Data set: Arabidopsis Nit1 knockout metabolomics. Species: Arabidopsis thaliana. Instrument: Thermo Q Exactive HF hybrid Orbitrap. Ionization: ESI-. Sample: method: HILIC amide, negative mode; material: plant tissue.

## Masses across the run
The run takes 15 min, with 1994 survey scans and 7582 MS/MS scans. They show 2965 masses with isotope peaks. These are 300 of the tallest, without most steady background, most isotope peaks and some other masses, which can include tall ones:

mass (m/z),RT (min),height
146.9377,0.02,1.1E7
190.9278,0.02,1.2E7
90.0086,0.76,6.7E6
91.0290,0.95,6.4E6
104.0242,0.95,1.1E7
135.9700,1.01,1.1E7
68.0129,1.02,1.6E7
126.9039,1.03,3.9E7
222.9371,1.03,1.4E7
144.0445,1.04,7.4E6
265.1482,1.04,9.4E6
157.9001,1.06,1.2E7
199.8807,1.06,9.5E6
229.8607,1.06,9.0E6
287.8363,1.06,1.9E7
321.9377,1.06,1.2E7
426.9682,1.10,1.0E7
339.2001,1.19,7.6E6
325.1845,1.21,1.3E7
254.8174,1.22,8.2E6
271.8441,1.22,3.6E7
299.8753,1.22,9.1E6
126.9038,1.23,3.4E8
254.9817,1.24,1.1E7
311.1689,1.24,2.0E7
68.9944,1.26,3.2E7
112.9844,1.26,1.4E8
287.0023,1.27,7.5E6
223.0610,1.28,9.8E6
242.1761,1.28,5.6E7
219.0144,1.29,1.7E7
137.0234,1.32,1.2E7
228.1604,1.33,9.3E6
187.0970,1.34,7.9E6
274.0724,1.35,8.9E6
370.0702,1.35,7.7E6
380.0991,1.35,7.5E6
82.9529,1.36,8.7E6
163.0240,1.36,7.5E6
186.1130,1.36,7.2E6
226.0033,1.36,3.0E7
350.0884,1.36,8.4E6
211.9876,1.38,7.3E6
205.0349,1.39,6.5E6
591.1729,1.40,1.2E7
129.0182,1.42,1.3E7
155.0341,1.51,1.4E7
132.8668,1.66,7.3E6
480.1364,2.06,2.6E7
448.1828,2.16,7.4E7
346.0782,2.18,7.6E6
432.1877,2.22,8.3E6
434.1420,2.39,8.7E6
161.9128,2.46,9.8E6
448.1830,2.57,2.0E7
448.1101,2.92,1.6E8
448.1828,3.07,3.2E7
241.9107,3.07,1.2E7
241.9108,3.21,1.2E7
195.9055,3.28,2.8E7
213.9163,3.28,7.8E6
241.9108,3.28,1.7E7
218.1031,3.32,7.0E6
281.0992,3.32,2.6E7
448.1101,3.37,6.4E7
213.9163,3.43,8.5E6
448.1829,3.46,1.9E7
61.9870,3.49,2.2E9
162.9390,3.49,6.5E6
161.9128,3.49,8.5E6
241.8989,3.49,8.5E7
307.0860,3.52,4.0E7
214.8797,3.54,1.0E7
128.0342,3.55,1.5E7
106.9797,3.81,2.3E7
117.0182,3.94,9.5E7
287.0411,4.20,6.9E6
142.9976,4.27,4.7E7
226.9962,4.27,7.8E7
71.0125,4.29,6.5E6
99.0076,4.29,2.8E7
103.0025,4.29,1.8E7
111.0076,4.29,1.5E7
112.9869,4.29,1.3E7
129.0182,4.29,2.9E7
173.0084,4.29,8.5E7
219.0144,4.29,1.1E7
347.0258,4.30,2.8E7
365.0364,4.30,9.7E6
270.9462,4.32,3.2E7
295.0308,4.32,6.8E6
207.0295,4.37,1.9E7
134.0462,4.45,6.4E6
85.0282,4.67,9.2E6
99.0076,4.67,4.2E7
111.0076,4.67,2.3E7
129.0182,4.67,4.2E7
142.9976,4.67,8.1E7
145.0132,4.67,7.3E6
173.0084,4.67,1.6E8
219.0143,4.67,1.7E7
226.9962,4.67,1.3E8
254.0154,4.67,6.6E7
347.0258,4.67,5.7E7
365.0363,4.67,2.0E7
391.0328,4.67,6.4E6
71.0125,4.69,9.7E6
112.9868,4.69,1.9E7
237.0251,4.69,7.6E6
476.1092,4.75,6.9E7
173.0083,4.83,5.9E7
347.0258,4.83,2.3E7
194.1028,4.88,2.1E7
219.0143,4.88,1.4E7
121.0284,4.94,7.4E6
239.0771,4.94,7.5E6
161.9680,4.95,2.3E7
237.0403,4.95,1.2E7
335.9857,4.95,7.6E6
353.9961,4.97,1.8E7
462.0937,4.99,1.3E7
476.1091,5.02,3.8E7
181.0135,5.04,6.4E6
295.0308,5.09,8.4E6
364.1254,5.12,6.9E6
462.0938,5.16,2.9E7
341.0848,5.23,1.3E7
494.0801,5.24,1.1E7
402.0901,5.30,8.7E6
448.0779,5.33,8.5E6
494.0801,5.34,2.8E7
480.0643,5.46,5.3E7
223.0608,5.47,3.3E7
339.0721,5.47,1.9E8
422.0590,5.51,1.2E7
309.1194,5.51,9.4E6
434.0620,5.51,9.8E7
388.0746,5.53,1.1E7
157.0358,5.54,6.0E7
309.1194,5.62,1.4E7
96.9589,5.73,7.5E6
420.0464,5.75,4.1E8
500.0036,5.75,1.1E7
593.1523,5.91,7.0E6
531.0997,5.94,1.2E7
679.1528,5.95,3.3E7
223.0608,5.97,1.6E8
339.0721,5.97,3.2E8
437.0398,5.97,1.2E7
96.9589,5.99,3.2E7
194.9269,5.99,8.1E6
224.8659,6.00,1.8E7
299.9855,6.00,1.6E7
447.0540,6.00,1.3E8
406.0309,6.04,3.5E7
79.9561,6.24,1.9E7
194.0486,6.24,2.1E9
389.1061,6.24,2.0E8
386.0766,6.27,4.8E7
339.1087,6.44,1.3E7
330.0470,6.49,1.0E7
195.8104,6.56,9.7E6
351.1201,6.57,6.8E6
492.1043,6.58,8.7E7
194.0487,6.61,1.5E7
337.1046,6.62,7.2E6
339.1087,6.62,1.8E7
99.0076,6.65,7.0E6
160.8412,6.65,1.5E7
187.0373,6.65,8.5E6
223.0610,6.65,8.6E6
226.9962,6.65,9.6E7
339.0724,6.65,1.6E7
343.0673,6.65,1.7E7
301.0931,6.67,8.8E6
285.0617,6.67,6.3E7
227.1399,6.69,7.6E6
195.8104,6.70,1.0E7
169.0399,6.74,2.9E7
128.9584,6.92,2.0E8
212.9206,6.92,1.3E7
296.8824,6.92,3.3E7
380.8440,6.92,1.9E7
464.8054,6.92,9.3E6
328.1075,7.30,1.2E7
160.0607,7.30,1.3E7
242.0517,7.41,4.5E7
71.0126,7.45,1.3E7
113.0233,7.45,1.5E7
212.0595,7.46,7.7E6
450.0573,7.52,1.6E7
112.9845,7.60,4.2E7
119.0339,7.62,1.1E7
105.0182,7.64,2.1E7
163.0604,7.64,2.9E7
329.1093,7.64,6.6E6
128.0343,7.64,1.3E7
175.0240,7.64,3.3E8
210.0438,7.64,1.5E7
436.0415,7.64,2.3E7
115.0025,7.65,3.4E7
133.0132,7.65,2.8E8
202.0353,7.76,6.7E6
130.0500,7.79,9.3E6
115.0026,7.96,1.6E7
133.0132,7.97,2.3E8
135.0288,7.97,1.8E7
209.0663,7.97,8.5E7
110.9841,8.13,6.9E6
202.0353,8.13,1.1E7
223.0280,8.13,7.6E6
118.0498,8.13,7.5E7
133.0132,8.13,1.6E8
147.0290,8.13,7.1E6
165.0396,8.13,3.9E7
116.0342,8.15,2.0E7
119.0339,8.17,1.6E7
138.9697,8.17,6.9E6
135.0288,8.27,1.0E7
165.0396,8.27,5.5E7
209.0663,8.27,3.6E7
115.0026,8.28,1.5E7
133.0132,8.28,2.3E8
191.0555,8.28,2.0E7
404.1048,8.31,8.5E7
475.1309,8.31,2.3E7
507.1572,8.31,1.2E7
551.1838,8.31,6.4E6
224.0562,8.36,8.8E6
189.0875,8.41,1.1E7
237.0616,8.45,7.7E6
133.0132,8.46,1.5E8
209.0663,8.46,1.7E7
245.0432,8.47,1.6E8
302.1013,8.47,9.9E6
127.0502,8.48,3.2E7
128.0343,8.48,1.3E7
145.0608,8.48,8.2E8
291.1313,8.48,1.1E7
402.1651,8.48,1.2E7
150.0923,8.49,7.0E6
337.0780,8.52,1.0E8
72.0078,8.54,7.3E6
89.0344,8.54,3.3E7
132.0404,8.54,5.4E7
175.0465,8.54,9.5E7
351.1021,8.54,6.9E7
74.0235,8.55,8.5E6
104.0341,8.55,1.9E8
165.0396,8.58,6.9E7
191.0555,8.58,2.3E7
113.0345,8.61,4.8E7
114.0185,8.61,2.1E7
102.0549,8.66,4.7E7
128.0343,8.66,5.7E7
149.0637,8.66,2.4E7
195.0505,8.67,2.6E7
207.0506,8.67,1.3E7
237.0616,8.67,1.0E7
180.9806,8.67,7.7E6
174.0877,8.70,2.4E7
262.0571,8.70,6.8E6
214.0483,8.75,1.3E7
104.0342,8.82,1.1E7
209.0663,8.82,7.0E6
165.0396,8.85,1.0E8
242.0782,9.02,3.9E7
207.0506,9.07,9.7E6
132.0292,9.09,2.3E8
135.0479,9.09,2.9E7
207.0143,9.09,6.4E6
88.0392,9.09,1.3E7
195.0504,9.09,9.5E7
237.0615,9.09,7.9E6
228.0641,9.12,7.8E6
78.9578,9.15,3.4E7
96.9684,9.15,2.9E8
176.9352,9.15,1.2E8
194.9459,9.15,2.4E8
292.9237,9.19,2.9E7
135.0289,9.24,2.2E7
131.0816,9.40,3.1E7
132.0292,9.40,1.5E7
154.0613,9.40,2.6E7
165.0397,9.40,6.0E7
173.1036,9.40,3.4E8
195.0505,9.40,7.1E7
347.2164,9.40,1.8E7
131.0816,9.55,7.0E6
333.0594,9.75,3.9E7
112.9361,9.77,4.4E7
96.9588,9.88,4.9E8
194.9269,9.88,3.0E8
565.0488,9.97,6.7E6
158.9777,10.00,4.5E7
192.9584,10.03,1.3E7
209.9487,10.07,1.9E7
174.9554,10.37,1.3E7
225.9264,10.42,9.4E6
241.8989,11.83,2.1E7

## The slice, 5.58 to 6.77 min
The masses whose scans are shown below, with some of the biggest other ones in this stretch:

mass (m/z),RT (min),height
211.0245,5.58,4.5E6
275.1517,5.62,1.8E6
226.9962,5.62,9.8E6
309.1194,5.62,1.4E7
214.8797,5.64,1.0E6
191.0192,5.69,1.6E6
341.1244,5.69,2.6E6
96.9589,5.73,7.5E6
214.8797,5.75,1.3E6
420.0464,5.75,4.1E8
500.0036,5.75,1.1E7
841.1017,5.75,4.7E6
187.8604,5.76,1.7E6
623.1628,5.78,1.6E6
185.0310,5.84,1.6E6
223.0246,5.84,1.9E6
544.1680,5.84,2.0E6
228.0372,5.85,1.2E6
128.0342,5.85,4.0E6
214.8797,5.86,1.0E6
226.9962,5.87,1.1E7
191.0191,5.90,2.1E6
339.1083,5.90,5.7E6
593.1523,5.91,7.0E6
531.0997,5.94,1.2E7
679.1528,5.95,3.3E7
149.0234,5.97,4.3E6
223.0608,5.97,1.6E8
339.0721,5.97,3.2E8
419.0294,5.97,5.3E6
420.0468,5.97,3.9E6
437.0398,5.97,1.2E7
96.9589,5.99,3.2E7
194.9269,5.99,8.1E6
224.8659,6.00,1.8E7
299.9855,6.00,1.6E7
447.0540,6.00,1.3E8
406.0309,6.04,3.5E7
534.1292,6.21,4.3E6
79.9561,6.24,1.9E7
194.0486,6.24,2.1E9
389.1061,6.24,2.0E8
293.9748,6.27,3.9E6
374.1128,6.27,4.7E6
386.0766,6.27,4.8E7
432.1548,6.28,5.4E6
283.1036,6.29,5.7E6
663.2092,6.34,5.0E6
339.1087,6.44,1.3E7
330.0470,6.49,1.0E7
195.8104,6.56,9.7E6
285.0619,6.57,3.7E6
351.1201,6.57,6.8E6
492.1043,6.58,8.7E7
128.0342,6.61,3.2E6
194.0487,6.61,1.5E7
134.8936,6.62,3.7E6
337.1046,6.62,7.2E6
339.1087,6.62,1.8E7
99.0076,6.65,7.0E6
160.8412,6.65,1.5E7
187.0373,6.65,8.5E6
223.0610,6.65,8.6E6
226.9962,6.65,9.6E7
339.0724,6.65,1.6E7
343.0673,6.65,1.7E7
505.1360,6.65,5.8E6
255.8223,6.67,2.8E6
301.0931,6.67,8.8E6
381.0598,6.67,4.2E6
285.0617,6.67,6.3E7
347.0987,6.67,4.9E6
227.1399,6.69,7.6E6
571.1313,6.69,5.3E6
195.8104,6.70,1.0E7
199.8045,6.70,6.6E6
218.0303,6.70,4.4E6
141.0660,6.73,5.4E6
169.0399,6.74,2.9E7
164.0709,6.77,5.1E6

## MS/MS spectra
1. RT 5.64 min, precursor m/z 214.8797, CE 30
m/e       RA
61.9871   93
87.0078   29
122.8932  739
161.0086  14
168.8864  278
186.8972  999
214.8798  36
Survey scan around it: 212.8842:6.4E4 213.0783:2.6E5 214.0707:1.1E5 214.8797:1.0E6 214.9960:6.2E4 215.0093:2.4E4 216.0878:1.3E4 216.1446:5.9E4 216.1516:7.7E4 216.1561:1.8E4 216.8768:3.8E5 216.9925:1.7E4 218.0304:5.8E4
Reads as inorganic or metal-containing ion.

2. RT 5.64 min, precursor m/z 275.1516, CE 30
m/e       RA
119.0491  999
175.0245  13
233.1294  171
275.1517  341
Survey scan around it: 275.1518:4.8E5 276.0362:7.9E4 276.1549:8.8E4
[M-H]- of C14H20N4O2, probably Coumaroyl agmatine, NC(N)=NCCCCNC(=O)C=Cc1ccc(O)cc1. Likely class: Cinnamic acids and derivatives.
Possible structures for C14H20N4O2 [M-H]- (probability):
Coumaroyl agmatine, NC(N)=NCCCCNC(=O)C=Cc1ccc(O)cc1 (0.76)
something else (0.24)
Peak assignments:
119.0491 C8H7O- from *C=Cc1ccc(O)cc1
233.1294 C13H17N2O2-
275.1517 C14H19N4O2- precursor

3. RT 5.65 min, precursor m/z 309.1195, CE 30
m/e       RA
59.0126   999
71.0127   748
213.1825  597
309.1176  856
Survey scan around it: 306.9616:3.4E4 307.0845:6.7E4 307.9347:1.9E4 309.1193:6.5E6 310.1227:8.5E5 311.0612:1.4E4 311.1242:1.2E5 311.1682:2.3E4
Ion formula probably C12H21O9-.
Possible structures for C12H22O9 [M-H]- (probability):
alpha-Rhap-(1->3)-Rhap, CC1OC(OC2C(O)C(C)OC(O)C2O)C(O)C(O)C1O (0.27)
CC1OC(OC2C(C)OC(O)C(O)C2O)C(O)C(O)C1O (0.07)
CC1OC(OC2COC(CO)C(O)C2O)C(O)C(O)C1O (0.07)
something else (0.59)
Peak assignments:
59.0126 C2H3O2-
71.0127 C3H3O2-
309.1176 C12H21O9- precursor

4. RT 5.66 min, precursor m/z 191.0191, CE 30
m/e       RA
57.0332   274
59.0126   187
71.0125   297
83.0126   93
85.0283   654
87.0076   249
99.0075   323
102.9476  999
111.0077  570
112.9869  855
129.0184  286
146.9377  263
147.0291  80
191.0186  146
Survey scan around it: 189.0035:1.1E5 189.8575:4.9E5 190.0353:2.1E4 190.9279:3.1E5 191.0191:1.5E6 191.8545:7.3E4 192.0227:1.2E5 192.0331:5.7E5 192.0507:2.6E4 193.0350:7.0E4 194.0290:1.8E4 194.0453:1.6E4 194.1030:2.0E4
Ion formula C6H7O7-; adduct and structure open.
Peak assignments:
57.0332 C3H5O-
59.0126 C2H3O2-
71.0125 C3H3O2-
83.0126 C4H3O2-
85.0283 C4H5O2-
87.0076 C3H3O3-
99.0075 C4H3O3-
111.0077 C5H3O3-
112.9869 C4HO4-
129.0184 C5H5O4-
147.0291 C5H7O5-
191.0186 C6H7O7- precursor

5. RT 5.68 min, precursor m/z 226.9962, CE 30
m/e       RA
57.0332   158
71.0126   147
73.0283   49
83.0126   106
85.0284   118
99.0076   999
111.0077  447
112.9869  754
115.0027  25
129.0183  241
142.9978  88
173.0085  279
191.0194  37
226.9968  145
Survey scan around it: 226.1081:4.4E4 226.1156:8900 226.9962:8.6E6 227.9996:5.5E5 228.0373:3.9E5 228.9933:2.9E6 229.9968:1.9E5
Likely formula C6H9ClO7 ([M-H]-, ion C6H8ClO7-).
Possible structures (probability):
O=C1OC(C(O)CO)C2(O)OC12O as [M+Cl]- (0.08)
5-[(1S)-1,2-dihydroxyethyl]-4-hydroperoxyoxolane-2,3-dione, O=C1OC(C(O)CO)C(OO)C1=O as [M+Cl]- (0.07)
5-[(1S)-1,2-dihydroxyethyl]-3,3-dihydroxyoxolane-2,4-dione, O=C1OC(C(O)CO)C(=O)C1(O)O as [M+Cl]- (0.06)
O=C(O)C(O)C(O)C(Cl)C(O)C(=O)O as [M-H]- (in silico) (0.04)
something else (0.75)
Peak assignments:
57.0332 C3H5O-
71.0126 C3H3O2-
73.0283 C3H5O2-
83.0126 C4H3O2-
85.0284 C4H5O2-
99.0076 C4H3O3-
111.0077 C5H3O3-
112.9869 C4HO4-
129.0183 C5H5O4-
142.9978 C5H3O5-
173.0085 C6H5O6-
226.9968 C6H8ClO7- precursor

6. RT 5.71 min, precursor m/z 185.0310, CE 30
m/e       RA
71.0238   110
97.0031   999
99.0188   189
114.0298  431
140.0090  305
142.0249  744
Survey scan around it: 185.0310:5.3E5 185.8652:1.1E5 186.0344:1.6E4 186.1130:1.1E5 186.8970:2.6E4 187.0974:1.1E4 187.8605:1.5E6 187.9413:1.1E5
Ion formula probably C5H5N4O4-.
Peak assignments:
71.0238 C2H3N2O-
97.0031 C3HN2O2-
99.0188 C3H3N2O2-
114.0298 C3H4N3O2-
140.0090 C4H2N3O3-
142.0249 C4H4N3O3-

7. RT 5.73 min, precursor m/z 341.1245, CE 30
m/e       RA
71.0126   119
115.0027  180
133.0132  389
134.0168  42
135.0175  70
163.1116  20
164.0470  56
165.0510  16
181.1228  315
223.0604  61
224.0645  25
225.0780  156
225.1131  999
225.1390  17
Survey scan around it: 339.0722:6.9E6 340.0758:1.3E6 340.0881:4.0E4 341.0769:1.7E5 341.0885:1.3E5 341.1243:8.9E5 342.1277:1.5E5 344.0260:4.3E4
Likely formula C16H22O8 ([M-H]-, ion C16H21O8-).
Peak assignments:
71.0126 C3H3O2-
115.0027 C4H3O4-
133.0132 C4H5O5-
181.1228 C11H17O2-
223.0604 C11H11O5-
225.1131 C12H17O4-

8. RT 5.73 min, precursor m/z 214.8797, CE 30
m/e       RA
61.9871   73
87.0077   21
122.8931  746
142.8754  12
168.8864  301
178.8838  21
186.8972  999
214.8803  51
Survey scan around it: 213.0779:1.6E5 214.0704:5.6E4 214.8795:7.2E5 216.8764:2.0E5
Reads as inorganic or metal-containing ion.

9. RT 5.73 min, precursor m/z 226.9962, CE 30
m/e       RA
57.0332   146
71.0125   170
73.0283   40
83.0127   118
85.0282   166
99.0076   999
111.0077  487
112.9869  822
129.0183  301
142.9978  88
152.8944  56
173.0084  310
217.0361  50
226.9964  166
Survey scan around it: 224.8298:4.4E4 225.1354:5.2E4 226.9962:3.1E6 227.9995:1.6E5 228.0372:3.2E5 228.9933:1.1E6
Likely formula C6H9ClO7 ([M-H]-, ion C6H8ClO7-).
Possible structures (probability):
O=C1OC(C(O)CO)C2(O)OC12O as [M+Cl]- (0.08)
5-[(1S)-1,2-dihydroxyethyl]-4-hydroperoxyoxolane-2,3-dione, O=C1OC(C(O)CO)C(OO)C1=O as [M+Cl]- (0.07)
5-[(1S)-1,2-dihydroxyethyl]-3,3-dihydroxyoxolane-2,4-dione, O=C1OC(C(O)CO)C(=O)C1(O)O as [M+Cl]- (0.06)
O=C(O)C(O)C(O)C(Cl)C(O)C(=O)O as [M-H]- (in silico) (0.04)
something else (0.75)
Peak assignments:
57.0332 C3H5O-
71.0125 C3H3O2-
83.0127 C4H3O2-
85.0282 C4H5O2-
99.0076 C4H3O3-
111.0077 C5H3O3-
112.9869 C4HO4-
129.0183 C5H5O4-
142.9978 C5H3O5-
173.0084 C6H5O6-
226.9964 C6H8ClO7- precursor

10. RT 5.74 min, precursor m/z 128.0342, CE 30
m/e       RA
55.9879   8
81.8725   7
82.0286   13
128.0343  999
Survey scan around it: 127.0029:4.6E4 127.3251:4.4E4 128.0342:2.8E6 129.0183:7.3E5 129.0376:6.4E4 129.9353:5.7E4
Ion formula C5H6NO3-; adduct and structure open. This scan alone may not settle the call.

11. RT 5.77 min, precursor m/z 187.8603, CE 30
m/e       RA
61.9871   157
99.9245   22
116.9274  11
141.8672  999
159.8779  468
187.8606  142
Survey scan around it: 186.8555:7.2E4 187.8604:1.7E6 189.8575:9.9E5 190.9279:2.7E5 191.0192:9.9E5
Reads as inorganic or metal-containing ion.

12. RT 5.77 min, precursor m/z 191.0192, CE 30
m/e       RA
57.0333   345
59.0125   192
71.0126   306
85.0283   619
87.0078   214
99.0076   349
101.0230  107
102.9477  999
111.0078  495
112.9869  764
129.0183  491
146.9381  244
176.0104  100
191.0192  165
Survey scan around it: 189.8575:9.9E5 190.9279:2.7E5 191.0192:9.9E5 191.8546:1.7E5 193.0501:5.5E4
Ion formula C6H7O7-; adduct and structure open.
Peak assignments:
57.0333 C3H5O-
59.0125 C2H3O2-
71.0126 C3H3O2-
85.0283 C4H5O2-
87.0078 C3H3O3-
99.0076 C4H3O3-
101.0230 C4H5O3-
111.0078 C5H3O3-
112.9869 C4HO4-
129.0183 C5H5O4-
191.0192 C6H7O7- precursor

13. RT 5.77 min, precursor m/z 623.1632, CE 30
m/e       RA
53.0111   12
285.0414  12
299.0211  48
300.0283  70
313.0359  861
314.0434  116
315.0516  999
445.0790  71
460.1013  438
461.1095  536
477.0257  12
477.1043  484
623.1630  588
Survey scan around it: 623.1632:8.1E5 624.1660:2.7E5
Precursor loses C6H10O4 to 477.1043, C6H10O5 to 461.1095.

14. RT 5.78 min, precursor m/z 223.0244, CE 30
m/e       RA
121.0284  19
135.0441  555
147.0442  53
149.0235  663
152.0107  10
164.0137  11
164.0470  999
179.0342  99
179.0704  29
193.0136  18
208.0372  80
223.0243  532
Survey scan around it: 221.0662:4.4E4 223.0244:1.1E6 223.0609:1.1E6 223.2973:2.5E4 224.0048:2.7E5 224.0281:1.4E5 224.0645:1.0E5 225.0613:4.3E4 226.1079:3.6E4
Likely formula C10H8O6 ([M-H]-, ion C10H7O6-).
Peak assignments:
135.0441 C8H7O2-
149.0235 C8H5O3-
179.0342 C9H7O4-
223.0243 C10H7O6- precursor

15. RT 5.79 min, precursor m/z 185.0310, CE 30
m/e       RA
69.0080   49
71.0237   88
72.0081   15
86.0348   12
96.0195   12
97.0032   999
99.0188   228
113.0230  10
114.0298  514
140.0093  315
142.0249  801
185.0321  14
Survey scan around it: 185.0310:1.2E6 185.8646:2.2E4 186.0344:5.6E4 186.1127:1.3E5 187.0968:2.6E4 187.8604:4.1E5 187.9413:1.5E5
Ion formula probably C5H5N4O4-.
Peak assignments:
69.0080 C2HN2O-
71.0237 C2H3N2O-
97.0032 C3HN2O2-
99.0188 C3H3N2O2-
114.0298 C3H4N3O2-
140.0093 C4H2N3O3-
142.0249 C4H4N3O3-
185.0321 C5H5N4O4- precursor

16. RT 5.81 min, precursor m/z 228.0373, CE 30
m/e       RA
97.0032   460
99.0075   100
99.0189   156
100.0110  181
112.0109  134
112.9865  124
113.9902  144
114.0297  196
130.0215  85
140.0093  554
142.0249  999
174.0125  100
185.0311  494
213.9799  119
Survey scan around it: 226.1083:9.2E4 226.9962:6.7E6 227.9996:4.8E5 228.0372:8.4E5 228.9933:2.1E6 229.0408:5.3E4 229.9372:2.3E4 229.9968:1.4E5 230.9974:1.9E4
Ion formula probably C6H6N5O5-.
Peak assignments:
97.0032 C3HN2O2-
99.0189 C3H3N2O2-
114.0297 C3H4N3O2-
140.0093 C4H2N3O3-
142.0249 C4H4N3O3-
174.0125 C4H4N3O5-
185.0311 C5H5N4O4-

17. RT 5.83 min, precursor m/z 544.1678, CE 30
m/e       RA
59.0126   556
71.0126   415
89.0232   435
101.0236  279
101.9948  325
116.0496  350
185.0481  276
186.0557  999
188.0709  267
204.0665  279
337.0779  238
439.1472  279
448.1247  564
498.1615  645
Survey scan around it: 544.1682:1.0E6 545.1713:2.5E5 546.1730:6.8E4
Ion formula probably C23H30NO14-.
Peak assignments:
59.0126 C2H3O2-
71.0126 C3H3O2-
89.0232 C3H5O3-
101.0236 C4H5O3-
116.0496 C8H6N-
186.0557 C11H8NO2-
188.0709 C11H10NO2-
204.0665 C11H10NO3-
448.1247 C21H22NO10-

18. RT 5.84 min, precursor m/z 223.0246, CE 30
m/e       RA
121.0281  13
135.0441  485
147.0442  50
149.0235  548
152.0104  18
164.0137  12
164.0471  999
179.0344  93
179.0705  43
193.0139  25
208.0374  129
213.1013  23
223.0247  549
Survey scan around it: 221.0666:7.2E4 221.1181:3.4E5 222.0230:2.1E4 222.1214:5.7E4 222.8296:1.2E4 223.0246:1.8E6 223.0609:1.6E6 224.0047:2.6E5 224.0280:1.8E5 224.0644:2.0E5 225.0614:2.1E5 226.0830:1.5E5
Likely formula C10H8O6 ([M-H]-, ion C10H7O6-).

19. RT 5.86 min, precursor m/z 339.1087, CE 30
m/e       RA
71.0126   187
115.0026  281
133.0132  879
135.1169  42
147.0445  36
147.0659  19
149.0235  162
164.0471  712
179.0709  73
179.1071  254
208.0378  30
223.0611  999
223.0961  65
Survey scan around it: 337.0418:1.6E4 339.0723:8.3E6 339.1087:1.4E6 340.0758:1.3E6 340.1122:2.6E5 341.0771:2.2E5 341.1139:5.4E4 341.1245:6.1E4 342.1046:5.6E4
Likely formula C16H20O8 ([M-H]-, ion C16H19O8-). The spectrum may be mixed.
Peak assignments:
71.0126 C3H3O2-
115.0026 C4H3O4-
133.0132 C4H5O5-
135.1169 C10H15-
149.0235 C8H5O3-
179.0709 C10H11O3-
179.1071 C11H15O2-
223.0611 C11H11O5-
223.0961 C12H15O4-

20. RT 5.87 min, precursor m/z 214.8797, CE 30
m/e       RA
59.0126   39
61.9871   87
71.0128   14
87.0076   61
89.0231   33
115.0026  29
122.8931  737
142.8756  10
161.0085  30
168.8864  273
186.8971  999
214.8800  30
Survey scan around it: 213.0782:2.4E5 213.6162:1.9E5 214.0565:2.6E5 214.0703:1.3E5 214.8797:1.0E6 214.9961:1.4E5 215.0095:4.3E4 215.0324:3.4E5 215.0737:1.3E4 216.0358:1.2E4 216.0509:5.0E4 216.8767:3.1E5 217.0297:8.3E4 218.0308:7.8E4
Reads as inorganic or metal-containing ion.

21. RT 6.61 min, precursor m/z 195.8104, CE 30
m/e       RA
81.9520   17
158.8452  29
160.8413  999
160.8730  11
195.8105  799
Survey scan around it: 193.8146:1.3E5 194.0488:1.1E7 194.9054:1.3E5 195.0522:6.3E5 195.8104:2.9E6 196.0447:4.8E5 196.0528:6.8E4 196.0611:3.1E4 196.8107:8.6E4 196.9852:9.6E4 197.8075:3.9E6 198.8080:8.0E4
Reads as inorganic or metal-containing ion. This scan alone may not settle the call.

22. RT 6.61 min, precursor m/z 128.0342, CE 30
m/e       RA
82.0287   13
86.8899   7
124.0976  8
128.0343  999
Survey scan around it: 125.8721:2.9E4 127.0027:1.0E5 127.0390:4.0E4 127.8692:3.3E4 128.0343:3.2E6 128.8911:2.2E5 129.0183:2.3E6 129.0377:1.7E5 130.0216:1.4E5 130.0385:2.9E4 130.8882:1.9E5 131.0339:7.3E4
Ion formula C5H6NO3-; adduct and structure open. This scan alone may not settle the call.

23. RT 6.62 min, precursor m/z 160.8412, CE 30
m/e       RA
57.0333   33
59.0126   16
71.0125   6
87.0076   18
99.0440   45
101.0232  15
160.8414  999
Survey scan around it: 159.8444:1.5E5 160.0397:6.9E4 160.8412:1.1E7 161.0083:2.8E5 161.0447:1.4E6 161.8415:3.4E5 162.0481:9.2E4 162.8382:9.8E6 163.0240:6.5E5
No confident match or formula.

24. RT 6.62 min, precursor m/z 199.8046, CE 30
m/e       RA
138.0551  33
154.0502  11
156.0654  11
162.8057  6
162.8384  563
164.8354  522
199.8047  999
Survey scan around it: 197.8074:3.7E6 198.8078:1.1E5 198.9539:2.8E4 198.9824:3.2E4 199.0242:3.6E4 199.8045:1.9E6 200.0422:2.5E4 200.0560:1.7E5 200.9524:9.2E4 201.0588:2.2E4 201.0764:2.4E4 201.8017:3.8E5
Reads as inorganic or metal-containing ion. This scan alone may not settle the call.

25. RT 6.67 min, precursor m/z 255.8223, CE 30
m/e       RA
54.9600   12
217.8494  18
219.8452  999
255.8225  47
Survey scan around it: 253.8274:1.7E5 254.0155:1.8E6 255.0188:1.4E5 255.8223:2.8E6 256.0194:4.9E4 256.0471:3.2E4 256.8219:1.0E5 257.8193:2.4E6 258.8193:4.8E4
Reads as inorganic or metal-containing ion. This scan alone may not settle the call.

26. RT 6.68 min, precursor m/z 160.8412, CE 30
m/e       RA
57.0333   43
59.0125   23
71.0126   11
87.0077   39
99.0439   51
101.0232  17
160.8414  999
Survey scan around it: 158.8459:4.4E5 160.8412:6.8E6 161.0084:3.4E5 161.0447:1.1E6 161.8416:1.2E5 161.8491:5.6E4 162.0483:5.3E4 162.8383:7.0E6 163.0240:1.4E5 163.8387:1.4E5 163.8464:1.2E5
Not annotated.

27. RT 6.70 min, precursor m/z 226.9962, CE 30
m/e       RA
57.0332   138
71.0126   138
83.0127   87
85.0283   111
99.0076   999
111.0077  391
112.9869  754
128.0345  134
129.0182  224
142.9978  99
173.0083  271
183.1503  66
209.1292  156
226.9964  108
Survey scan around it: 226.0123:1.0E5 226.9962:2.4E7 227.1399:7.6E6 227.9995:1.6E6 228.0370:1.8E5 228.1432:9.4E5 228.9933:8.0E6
Likely formula C6H9ClO7 ([M-H]-, ion C6H8ClO7-).
Possible structures (probability):
O=C1OC(C(O)CO)C2(O)OC12O as [M+Cl]- (0.08)
5-[(1S)-1,2-dihydroxyethyl]-4-hydroperoxyoxolane-2,3-dione, O=C1OC(C(O)CO)C(OO)C1=O as [M+Cl]- (0.07)
5-[(1S)-1,2-dihydroxyethyl]-3,3-dihydroxyoxolane-2,4-dione, O=C1OC(C(O)CO)C(=O)C1(O)O as [M+Cl]- (0.06)
O=C(O)C(O)C(O)C(Cl)C(O)C(=O)O as [M-H]- (in silico) (0.04)
something else (0.75)
Peak assignments:
57.0332 C3H5O-
71.0126 C3H3O2-
83.0127 C4H3O2-
85.0283 C4H5O2-
99.0076 C4H3O3-
111.0077 C5H3O3-
112.9869 C4HO4-
129.0182 C5H5O4-
142.9978 C5H3O5-
173.0083 C6H5O6-
226.9964 C6H8ClO7- precursor

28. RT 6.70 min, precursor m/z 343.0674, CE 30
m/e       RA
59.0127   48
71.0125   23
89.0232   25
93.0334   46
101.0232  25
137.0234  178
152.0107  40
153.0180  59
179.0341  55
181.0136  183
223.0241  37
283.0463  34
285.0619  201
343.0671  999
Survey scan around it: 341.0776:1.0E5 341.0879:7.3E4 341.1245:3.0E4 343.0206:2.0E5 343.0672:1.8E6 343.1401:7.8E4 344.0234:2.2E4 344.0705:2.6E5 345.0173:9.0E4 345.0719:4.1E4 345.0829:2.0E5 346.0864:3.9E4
Ion formula C14H15O10-; adduct and structure open.
Peak assignments:
59.0127 C2H3O2-
71.0125 C3H3O2-
89.0232 C3H5O3-
93.0334 C6H5O-
101.0232 C4H5O3-
137.0234 C7H5O3-
153.0180 C7H5O4-
179.0341 C9H7O4-
181.0136 C8H5O5-
223.0241 C10H7O6-
343.0671 C14H15O10- precursor

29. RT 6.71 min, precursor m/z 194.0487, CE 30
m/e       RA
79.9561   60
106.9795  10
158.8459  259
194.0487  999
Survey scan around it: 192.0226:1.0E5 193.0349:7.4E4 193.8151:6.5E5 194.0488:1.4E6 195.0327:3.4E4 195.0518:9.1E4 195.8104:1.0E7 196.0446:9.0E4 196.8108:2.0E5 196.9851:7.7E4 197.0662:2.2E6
[M-H]- of C6H13NO4S, probably MES, O=S(=O)(O)CCN1CCOCC1.

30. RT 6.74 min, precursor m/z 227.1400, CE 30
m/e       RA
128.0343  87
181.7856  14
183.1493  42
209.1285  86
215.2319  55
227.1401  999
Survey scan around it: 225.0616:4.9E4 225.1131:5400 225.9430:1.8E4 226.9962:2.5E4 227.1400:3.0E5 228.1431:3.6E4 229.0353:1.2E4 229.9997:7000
Likely formula C11H20N2O3 ([M-H]-, ion C11H19N2O3-). Likely class: Carboxylic acids and derivatives.
Possible structures for C11H20N2O3 [M-H]- (probability):
2-amino-5-(cyclohexylamino)-5-oxopentanoic acid, NC(CCC(=O)NC1CCCCC1)C(=O)O (0.38)
5-amino-4-(cyclohexylamino)-5-oxopentanoic acid, NC(=O)C(CCC(=O)O)NC1CCCCC1 (0.05)
a-Methyldethiobiotin, CC(CCCCC1NC(O)=NC1C)C(=O)O (0.04)
4-amino-5-(cyclohexylamino)-5-oxopentanoic acid, NC(CCC(=O)O)C(=O)NC1CCCCC1 (0.03)
something else (0.50)
Peak assignments:
128.0343 C5H6NO3-
183.1493 C10H19N2O-
209.1285 C11H17N2O2-
227.1401 C11H19N2O3- precursor

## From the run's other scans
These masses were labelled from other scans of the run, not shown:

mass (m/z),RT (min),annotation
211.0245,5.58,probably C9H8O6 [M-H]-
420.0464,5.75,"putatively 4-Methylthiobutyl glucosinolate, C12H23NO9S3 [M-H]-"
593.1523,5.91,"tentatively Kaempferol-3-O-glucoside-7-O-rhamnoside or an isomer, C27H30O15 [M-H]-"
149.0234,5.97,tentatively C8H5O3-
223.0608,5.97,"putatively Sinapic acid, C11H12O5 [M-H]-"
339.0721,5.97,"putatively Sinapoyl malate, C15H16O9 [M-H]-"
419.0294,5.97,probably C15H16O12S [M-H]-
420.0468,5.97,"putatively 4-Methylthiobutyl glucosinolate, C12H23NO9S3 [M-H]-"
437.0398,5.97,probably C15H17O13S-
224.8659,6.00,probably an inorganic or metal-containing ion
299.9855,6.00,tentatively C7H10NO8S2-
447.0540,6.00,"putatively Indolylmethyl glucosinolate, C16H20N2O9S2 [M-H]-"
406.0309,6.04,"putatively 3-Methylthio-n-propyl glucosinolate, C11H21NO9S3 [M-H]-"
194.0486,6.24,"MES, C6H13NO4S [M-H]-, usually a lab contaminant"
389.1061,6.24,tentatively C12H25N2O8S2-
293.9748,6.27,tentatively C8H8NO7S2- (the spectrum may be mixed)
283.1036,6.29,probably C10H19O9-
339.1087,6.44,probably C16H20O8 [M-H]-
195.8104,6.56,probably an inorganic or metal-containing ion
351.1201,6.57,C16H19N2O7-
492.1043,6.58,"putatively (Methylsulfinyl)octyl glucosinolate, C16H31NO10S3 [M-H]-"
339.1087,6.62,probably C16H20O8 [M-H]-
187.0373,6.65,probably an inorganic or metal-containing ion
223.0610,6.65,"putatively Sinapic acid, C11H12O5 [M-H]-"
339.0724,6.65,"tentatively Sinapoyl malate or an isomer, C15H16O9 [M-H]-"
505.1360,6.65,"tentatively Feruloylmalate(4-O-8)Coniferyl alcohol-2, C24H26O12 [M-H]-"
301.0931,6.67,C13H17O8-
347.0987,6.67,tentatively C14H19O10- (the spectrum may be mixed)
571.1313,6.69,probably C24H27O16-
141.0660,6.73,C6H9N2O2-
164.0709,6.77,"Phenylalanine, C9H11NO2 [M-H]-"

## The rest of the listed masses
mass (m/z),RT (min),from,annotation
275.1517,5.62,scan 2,"likely Coumaroyl agmatine, C14H20N4O2 [M-H]-"
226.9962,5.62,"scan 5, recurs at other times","probably C6H9ClO7 [M-H]- (perhaps background, or a peak's tail)"
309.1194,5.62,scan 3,tentatively C12H21O9-
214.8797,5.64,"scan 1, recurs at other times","probably an inorganic or metal-containing ion (perhaps background, or a peak's tail)"
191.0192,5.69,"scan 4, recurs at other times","C6H7O7- (perhaps background, or a peak's tail)"
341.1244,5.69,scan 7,probably C16H22O8 [M-H]-
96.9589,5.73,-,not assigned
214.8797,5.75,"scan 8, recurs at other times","probably an inorganic or metal-containing ion (perhaps background, or a peak's tail)"
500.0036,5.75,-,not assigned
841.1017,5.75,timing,probably [2M-H]- of the molecule that gives 420.0464 (putatively 4-Methylthiobutyl glucosinolate)
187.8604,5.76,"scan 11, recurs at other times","probably an inorganic or metal-containing ion (perhaps background, or a peak's tail)"
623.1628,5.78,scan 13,not assigned
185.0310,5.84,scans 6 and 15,tentatively C5H5N4O4-
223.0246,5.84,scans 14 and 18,probably C10H8O6 [M-H]-
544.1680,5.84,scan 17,tentatively C23H30NO14-
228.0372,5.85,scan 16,tentatively C6H6N5O5-
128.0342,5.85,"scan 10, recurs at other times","probably C5H6NO3- (perhaps background, or a peak's tail)"
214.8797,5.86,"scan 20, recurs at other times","probably an inorganic or metal-containing ion (perhaps background, or a peak's tail)"
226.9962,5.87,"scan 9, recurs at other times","probably C6H9ClO7 [M-H]- (perhaps background, or a peak's tail)"
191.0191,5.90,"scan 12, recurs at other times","C6H7O7- (perhaps background, or a peak's tail)"
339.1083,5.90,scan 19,probably C16H20O8 [M-H]- (the spectrum may be mixed)
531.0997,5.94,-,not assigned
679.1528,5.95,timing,probably [2M-H]- of the molecule that gives 339.0721 (putatively Sinapoyl malate)
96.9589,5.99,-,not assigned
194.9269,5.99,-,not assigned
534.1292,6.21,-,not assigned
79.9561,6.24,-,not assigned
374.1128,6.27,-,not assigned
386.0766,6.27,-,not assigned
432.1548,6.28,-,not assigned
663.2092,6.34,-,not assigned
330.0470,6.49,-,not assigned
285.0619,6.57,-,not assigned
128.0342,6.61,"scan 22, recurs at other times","probably C5H6NO3- (perhaps background, or a peak's tail)"
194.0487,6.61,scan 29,"likely MES, C6H13NO4S [M-H]-, usually a lab contaminant"
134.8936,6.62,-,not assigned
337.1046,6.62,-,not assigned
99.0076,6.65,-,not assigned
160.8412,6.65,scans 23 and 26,not assigned
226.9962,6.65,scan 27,probably C6H9ClO7 [M-H]-
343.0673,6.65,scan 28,C14H15O10-
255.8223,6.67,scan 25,probably an inorganic or metal-containing ion
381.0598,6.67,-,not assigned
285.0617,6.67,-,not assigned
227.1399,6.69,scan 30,probably C11H20N2O3 [M-H]-
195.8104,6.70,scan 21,probably an inorganic or metal-containing ion
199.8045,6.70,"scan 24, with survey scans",probably an isotope peak of 197.8075
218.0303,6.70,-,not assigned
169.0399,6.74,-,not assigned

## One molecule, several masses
- At 5.75 min, 2 masses probably come from one molecule, putatively 4-Methylthiobutyl glucosinolate (C12H23NO9S3): 420.0464 [M-H]- and 841.1017 [2M-H]-.
- At 5.97 min, 2 masses probably come from one molecule, putatively Sinapoyl malate (C15H16O9): 339.0721 [M-H]- and 679.1528 [2M-H]-.